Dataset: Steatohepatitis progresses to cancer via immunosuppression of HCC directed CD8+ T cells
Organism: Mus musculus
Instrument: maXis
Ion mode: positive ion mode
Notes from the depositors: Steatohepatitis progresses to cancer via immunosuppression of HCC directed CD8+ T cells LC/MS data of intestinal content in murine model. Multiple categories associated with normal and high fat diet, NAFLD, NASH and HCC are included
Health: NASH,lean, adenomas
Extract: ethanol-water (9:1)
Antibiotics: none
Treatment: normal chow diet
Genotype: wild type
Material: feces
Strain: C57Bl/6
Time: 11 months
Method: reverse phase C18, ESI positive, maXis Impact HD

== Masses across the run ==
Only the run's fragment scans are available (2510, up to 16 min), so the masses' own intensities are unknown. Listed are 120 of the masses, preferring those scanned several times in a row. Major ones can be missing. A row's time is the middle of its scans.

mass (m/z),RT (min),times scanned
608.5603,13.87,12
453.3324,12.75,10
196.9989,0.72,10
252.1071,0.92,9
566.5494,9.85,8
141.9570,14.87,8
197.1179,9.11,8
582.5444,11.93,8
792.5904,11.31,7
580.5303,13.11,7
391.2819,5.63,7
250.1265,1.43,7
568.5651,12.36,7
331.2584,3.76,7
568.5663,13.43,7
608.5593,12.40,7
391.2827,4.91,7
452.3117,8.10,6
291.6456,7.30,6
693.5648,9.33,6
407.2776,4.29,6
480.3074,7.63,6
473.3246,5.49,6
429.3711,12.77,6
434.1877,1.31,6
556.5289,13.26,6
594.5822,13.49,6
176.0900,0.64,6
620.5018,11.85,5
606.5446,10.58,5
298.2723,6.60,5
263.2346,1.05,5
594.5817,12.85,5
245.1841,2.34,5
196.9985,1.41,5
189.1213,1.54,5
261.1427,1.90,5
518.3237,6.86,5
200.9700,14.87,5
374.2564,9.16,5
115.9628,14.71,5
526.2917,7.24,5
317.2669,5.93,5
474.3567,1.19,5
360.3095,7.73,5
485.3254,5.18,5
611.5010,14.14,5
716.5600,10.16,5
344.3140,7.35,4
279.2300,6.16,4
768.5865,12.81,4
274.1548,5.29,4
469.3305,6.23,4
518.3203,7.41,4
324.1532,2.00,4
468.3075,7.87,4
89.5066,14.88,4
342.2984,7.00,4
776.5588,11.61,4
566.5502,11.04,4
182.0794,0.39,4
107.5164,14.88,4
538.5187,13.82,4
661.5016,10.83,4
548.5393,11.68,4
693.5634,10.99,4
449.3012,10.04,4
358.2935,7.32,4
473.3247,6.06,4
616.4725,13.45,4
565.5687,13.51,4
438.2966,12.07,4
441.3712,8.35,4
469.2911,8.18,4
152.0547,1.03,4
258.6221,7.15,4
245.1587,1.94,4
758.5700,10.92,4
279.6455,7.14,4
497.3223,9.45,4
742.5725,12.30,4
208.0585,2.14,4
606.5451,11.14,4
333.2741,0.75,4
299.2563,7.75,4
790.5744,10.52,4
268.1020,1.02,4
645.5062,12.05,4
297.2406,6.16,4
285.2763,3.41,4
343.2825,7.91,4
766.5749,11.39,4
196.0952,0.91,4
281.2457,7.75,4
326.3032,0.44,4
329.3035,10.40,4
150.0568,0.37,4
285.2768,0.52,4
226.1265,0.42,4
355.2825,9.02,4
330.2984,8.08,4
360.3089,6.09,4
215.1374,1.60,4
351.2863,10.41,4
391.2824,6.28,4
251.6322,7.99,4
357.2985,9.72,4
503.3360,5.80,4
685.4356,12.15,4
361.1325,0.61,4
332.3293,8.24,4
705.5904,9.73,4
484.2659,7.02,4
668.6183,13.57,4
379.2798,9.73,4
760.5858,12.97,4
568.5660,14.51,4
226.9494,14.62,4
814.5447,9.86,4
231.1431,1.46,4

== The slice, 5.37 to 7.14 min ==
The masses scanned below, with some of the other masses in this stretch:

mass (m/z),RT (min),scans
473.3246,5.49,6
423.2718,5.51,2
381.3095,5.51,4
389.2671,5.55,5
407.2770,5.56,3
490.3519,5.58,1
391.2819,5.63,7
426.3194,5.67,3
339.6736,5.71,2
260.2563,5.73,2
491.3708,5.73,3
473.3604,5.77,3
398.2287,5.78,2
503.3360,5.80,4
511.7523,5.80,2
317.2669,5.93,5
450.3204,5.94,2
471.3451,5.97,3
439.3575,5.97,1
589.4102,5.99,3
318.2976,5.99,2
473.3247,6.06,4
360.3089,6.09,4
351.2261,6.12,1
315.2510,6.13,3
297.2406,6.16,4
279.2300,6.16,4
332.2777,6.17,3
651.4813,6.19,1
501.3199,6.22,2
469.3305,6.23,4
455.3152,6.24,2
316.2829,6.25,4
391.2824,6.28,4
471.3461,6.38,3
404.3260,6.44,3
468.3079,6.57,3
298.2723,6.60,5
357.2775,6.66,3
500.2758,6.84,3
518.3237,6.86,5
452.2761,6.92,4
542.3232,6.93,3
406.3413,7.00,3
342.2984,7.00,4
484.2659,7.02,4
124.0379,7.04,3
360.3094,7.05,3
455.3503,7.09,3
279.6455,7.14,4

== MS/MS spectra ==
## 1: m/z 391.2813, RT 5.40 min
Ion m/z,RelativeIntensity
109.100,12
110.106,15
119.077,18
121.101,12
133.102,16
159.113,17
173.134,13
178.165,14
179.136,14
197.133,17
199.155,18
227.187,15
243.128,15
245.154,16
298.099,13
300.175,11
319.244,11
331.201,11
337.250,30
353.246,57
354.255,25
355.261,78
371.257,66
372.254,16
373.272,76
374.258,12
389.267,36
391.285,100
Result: Ion formula probably C24H39O4+.

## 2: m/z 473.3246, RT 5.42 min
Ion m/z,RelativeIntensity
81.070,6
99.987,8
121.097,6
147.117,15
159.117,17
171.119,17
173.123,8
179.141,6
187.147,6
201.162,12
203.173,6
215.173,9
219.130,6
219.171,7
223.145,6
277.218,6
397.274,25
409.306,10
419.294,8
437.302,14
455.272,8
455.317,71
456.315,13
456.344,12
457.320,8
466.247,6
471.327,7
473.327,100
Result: Ion formula probably C29H45O5+. A better scan would help confirm this.

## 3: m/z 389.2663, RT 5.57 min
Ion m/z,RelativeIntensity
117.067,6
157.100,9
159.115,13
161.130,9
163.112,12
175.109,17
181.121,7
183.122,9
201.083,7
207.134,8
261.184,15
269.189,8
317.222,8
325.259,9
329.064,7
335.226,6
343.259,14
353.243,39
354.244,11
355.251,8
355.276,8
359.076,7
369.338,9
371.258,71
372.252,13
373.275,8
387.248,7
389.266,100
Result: Ion formula C24H37O4+; adduct and structure open. Class: Steroids and steroid derivatives.
Ranked candidates for C24H36O4 [M+H]+:
3,12-Diketocholanic acid, CC(CCC(=O)O)C1CCC2C3CCC4CC(=O)CCC4(C)C3CC(=O)C12C: 10%
7alpha-hydroxy-3-oxochol-4-en-24-oate, CC(CCC(=O)O)C1CCC2C3C(O)CC4=CC(=O)CCC4(C)C3CCC12C: 4%
3,11-Dioxo-5beta-cholan-24-oic Acid, CC(CCC(=O)O)C1CCC2C3CCC4CC(=O)CCC4(C)C3C(=O)CC12C: 3%
other: 83%
Fragment ions:
157.100: C12H13+
159.115: C12H15+
161.130: C12H17+
175.109: C12H15O+
181.121: C11H17O2+
207.134: C13H19O2+
261.184: C17H25O2+
269.189: C19H25O+
317.222: C24H29+
343.259: C23H35O2+ (CH2O2 lost)
353.243: C24H33O2+ (2 H2O lost)
371.258: C24H35O3+ (H2O lost)
389.266: precursor

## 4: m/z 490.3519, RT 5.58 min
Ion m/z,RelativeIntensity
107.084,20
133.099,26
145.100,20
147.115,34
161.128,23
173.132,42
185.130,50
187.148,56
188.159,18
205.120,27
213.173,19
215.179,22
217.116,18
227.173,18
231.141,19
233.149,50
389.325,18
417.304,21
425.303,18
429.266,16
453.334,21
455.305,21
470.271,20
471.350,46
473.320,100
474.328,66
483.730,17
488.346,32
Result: Ion formula probably C29H48NO5+.
Fragment ions:
107.084: C8H11+
133.099: C10H13+
145.100: C11H13+
147.115: C11H15+
173.132: C13H17+
185.130: C14H17+
187.148: C14H19+
205.120: C13H17O2+
215.179: C16H23+
233.149: C15H21O2+
425.303: C28H41O3+
473.320: C29H45O5+ (NH3 lost)

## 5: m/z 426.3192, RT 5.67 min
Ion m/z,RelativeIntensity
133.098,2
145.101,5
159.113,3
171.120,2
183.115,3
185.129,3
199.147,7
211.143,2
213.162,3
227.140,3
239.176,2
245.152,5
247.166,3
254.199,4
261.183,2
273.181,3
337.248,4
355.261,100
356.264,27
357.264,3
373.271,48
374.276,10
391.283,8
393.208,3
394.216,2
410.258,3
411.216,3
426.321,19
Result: cholic acid, C24H40O5, [M+NH4]+, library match (level 2). SMILES CC(CCC(=O)O)C1CCC2C3C(O)CC4CC(O)CCC4(C)C3CC(O)C12C.
Fragment ions:
145.101: C11H13+
183.115: C14H15+
185.129: C14H17+
199.147: C15H19+
213.162: C16H21+
227.140: C16H19O+
337.248: C24H33O+
355.261: C24H35O2+
373.271: C24H37O3+ (2 H2O + NH3 lost)
391.283: C24H39O4+ (H2O + NH3 lost)
426.321: precursor

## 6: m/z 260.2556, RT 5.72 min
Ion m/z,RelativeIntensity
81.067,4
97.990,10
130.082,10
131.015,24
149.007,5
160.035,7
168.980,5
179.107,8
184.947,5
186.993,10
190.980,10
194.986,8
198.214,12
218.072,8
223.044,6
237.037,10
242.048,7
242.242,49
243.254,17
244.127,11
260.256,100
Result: Ion formula probably C15H34NO2+. A better scan would help confirm this.

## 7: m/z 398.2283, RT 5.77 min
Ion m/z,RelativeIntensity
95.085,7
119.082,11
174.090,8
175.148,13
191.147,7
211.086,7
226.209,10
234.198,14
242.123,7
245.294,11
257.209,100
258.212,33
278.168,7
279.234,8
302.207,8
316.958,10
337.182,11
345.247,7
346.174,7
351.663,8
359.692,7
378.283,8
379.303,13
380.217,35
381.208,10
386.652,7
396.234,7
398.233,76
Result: [M+H]+ of LPE 12:0, C17H36NO7P (rule-based lipid annotation). The spectrum gives chain length, not branching or attachment site.
Fragment ions:
95.085: C7H11+
174.090: C11H12NO+
175.148: C13H19+
257.209: C15H29O3+
346.174: C16H29NO5P+
380.217: C17H35NO6P+ (H2O lost)

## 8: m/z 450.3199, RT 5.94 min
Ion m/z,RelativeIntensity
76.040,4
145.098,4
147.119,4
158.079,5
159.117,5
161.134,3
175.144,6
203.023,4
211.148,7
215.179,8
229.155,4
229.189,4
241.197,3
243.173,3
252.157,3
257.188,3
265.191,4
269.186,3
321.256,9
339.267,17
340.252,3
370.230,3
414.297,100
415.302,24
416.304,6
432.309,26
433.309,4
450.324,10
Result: Tentative: Glycoursodeoxycholic acid (C26H43NO5, [M+H]+), CC(CCC(=O)NCC(=O)O)C1CCC2C3C(O)CC4CC(O)CCC4(C)C3CCC12C, or a close isomer. Alternative with the same formula: Glycohyodeoxycholic acid (CC(CCC(=O)NCC(=O)O)C1CCC2C3CC(O)C4CC(O)CCC4(C)C3CCC12C).
Fragment ions:
158.079: C7H12NO3+
211.148: C16H19+
215.179: C16H23+
229.155: C16H21O+
252.157: C14H22NO3+
257.188: C18H25O+
321.256: C24H33+
339.267: C24H35O+
414.297: C26H40NO3+ (2 H2O lost)
432.309: C26H42NO4+ (H2O lost)

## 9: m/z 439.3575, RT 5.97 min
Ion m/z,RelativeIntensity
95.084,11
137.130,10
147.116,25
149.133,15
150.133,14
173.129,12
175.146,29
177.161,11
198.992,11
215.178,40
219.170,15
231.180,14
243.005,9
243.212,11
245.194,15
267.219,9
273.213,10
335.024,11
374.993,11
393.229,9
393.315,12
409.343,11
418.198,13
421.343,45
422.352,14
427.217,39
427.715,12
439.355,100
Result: Ion formula probably C30H47O2+.

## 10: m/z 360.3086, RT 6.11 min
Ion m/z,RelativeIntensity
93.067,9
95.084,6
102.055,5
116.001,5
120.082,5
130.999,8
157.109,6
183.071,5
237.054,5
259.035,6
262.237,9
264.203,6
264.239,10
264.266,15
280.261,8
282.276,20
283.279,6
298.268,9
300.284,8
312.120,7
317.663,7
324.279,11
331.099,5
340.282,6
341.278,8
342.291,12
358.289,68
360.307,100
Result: Ion formula probably C20H42NO4+.

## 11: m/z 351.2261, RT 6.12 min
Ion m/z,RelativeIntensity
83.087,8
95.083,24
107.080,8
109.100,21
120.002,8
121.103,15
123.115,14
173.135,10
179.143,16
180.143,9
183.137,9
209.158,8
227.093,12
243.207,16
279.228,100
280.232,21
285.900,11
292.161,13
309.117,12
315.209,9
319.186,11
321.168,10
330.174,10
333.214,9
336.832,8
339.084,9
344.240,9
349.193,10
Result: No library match. Formula candidates: C19H31N2O4+ 0.73. The first would be C19H30N2O4 as [M+H]+. Under C19H31N2O4+: fragments: 333.214 C19H29N2O3+, 243.207 C18H27+, 183.137 C11H19O2+, 179.143 C12H19O+, 123.115 C9H15+, 109.100 C8H13+, 107.080 C3H11N2O2+, 95.083 C7H11+.

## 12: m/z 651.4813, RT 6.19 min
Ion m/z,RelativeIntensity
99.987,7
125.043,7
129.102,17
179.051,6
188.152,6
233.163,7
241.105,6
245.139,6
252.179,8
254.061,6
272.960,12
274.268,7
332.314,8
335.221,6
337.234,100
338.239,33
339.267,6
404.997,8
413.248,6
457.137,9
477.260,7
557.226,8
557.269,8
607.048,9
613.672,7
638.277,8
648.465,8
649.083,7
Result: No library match. Formula: undetermined. Fragments with one fitting formula: 129.102 C6H13N2O+.

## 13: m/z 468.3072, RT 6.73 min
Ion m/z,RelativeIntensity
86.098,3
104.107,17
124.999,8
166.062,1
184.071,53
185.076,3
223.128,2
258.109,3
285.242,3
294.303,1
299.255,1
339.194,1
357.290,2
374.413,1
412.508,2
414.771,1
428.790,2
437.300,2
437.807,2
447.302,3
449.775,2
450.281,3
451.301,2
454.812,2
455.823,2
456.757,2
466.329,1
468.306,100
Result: lysophosphatidylcholine; LPC 14:0; C22H46NO7P; [M+H]+.
Fragment ions:
104.107: C5H14NO+
124.999: C2H6O4P+
184.071: C5H15NO4P+
258.109: C8H21NO6P+
285.242: C17H33O3+
468.306: precursor

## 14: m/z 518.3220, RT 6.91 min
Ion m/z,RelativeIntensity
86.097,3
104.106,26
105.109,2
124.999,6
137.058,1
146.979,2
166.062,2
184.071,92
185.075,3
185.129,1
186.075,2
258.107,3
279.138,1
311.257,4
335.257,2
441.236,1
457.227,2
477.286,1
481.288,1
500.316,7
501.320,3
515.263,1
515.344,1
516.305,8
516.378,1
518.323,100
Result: [M+H]+ of LPC 18:3, C26H48NO7P (rule-based lipid annotation). The chain is known only by its carbons and double bonds.
Fragment ions:
104.106: C5H14NO+
124.999: C2H6O4P+
184.071: C5H15NO4P+
518.323: precursor

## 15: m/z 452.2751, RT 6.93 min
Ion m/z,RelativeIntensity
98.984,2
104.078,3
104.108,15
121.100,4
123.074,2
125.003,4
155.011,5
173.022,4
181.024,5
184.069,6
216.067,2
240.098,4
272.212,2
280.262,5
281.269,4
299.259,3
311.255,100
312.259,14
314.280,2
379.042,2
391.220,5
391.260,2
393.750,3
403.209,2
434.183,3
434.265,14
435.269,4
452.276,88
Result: Ion formula C21H43NO7P+; adduct and structure open.
Fragment ions:
104.108: C5H14NO+
181.024: C5H10O5P+
280.262: C18H34NO+
311.255: C19H35O3+
391.220: C19H36O6P+ (C2H7NO lost)
434.265: C21H41NO6P+ (H2O lost)
452.276: precursor

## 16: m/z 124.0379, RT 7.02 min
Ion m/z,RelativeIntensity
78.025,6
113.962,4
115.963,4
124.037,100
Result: Ion formula probably C6H6NO2+. A better scan would help confirm this.

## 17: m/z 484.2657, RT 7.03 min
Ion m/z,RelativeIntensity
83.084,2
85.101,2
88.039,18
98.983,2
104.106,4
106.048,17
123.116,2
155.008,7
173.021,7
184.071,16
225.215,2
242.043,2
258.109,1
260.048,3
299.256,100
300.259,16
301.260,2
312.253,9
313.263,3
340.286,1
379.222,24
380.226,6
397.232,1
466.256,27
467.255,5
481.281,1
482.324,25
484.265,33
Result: A weak lead: LPS 15:0, C21H42NO9P, [M+H]+.
Fragment ions:
88.039: C3H6NO2+
106.048: C3H8NO3+
155.008: C3H8O5P+
184.071: C5H15NO4P+
299.256: C18H35O3+
312.253: C18H34NO3+
379.222: C18H36O6P+
466.256: C21H41NO8P+ (H2O lost)
484.265: precursor

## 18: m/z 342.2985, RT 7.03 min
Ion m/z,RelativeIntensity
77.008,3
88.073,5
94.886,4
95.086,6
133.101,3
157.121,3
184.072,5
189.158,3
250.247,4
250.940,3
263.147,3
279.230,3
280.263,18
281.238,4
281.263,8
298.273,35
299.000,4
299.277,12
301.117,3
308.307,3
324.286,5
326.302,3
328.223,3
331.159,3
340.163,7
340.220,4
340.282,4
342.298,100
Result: Ion formula probably C20H40NO3+.
Fragment ions:
88.073: C4H10NO+
95.086: C7H11+
133.101: C10H13+
157.121: C9H17O2+
279.230: C18H31O2+
280.263: C18H34NO+ (C2H6O2 lost)
298.273: C18H36NO2+ (C2H4O lost)
324.286: C20H38NO2+ (H2O lost)
342.298: precursor

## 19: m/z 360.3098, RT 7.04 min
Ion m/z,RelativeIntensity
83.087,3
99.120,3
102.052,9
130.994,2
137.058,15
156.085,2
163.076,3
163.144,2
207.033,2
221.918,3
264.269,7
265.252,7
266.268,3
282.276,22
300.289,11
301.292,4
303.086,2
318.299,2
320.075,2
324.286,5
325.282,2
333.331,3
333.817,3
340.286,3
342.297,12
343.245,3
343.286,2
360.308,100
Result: Ion formula probably C20H42NO4+.
Fragment ions:
137.058: C8H9O2+
265.252: C18H33O+
282.276: C18H36NO+ (C2H6O3 lost)
300.289: C18H38NO2+ (C2H4O2 lost)
318.299: C18H40NO3+ (C2H2O lost)
324.286: C20H38NO2+ (2 H2O lost)
342.297: C20H40NO3+ (H2O lost)
360.308: precursor

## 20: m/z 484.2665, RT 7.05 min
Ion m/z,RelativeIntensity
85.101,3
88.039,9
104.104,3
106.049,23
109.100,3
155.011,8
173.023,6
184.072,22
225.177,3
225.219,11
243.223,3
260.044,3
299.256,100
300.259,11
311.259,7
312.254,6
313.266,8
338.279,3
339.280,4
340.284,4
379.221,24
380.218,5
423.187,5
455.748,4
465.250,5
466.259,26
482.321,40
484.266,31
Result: A weak lead: LPS 15:0, C21H42NO9P, [M+H]+.
Fragment ions:
88.039: C3H6NO2+
106.049: C3H8NO3+
225.219: C15H29O+
299.256: C18H35O3+
311.259: C19H35O3+
379.221: C18H36O6P+
380.218: C17H35NO6P+
484.266: precursor

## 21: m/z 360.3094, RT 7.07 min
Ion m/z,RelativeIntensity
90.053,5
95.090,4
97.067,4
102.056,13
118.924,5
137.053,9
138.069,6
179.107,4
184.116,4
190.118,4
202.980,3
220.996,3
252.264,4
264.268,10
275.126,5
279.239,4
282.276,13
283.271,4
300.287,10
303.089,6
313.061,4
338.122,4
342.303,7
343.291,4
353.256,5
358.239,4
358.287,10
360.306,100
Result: A weak lead: Cer 20:0;O3, C20H41NO4, [M+H]+.

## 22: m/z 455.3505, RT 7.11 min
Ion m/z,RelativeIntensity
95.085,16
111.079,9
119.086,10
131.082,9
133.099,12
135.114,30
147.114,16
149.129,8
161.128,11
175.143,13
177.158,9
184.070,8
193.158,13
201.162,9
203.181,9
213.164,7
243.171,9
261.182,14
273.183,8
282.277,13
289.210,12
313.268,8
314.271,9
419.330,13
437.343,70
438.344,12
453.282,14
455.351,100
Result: Ion formula C30H47O3+; adduct and structure open.

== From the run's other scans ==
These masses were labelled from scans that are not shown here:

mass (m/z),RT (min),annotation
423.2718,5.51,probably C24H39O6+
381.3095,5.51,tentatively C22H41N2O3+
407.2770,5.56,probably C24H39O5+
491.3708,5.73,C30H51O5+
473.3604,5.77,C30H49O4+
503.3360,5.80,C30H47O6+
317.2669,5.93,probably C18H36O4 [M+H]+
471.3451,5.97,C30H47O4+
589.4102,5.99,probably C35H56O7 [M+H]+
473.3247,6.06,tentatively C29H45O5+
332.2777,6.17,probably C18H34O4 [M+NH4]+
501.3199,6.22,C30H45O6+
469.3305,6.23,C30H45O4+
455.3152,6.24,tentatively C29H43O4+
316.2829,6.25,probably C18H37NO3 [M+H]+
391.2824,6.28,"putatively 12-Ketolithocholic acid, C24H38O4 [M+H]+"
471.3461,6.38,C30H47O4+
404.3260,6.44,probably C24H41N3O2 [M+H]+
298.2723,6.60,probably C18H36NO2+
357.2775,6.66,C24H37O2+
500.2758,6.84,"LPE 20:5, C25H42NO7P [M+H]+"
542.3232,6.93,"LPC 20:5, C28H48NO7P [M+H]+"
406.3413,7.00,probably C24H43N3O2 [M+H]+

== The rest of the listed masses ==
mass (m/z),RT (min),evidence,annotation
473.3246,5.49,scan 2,tentatively C29H45O5+
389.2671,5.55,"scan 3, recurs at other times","C24H37O4+ (perhaps background, or a peak's tail)"
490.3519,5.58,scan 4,tentatively C29H48NO5+
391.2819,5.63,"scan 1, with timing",probably [M+H-H2O]+ of the molecule that gives 426.3194 (putatively cholic acid)
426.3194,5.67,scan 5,"putatively cholic acid, C24H40O5 [M+NH4]+"
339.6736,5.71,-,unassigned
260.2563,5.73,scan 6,tentatively C15H34NO2+
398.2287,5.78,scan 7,"LPE 12:0, C17H36NO7P [M+H]+"
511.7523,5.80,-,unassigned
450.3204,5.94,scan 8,"tentatively Glycoursodeoxycholic acid or an isomer, C26H43NO5 [M+H]+"
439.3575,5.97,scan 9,tentatively C30H47O2+
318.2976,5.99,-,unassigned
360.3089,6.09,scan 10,tentatively C20H42NO4+
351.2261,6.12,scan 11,unassigned
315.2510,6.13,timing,probably [M+H]+ of the molecule that gives 332.2777 (C18H34O4)
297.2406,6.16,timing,probably [M+H-H2O]+ of the molecule that gives 332.2777 (C18H34O4)
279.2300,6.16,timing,probably [M+H-2H2O]+ of the molecule that gives 332.2777 (C18H34O4)
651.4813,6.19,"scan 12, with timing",probably [2M+Na]+ of the molecule that gives 332.2777 (C18H34O4)
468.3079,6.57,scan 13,"LPC 14:0, C22H46NO7P [M+H]+"
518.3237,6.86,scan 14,"LPC 18:3, C26H48NO7P [M+H]+"
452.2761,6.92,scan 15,C21H43NO7P+
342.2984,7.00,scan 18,tentatively C20H40NO3+
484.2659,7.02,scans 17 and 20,"tentatively LPS 15:0, C21H42NO9P [M+H]+"
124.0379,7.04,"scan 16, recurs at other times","tentatively C6H6NO2+ (perhaps background, or a peak's tail)"
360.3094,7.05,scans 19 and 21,"tentatively Cer 20:0;O3, C20H41NO4 [M+H]+"
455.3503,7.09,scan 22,probably C30H47O3+
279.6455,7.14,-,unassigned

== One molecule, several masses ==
- At 5.67 min, 2 masses probably come from one molecule, putatively cholic acid (C24H40O5): 426.3194 [M+NH4]+ and 391.2819 [M+H-H2O]+.
- At 6.17 min, 5 masses probably come from one molecule, C18H34O4: 332.2777 [M+NH4]+, 315.2510 [M+H]+, 297.2406 [M+H-H2O]+, 279.2300 [M+H-2H2O]+ and 651.4813 [2M+Na]+.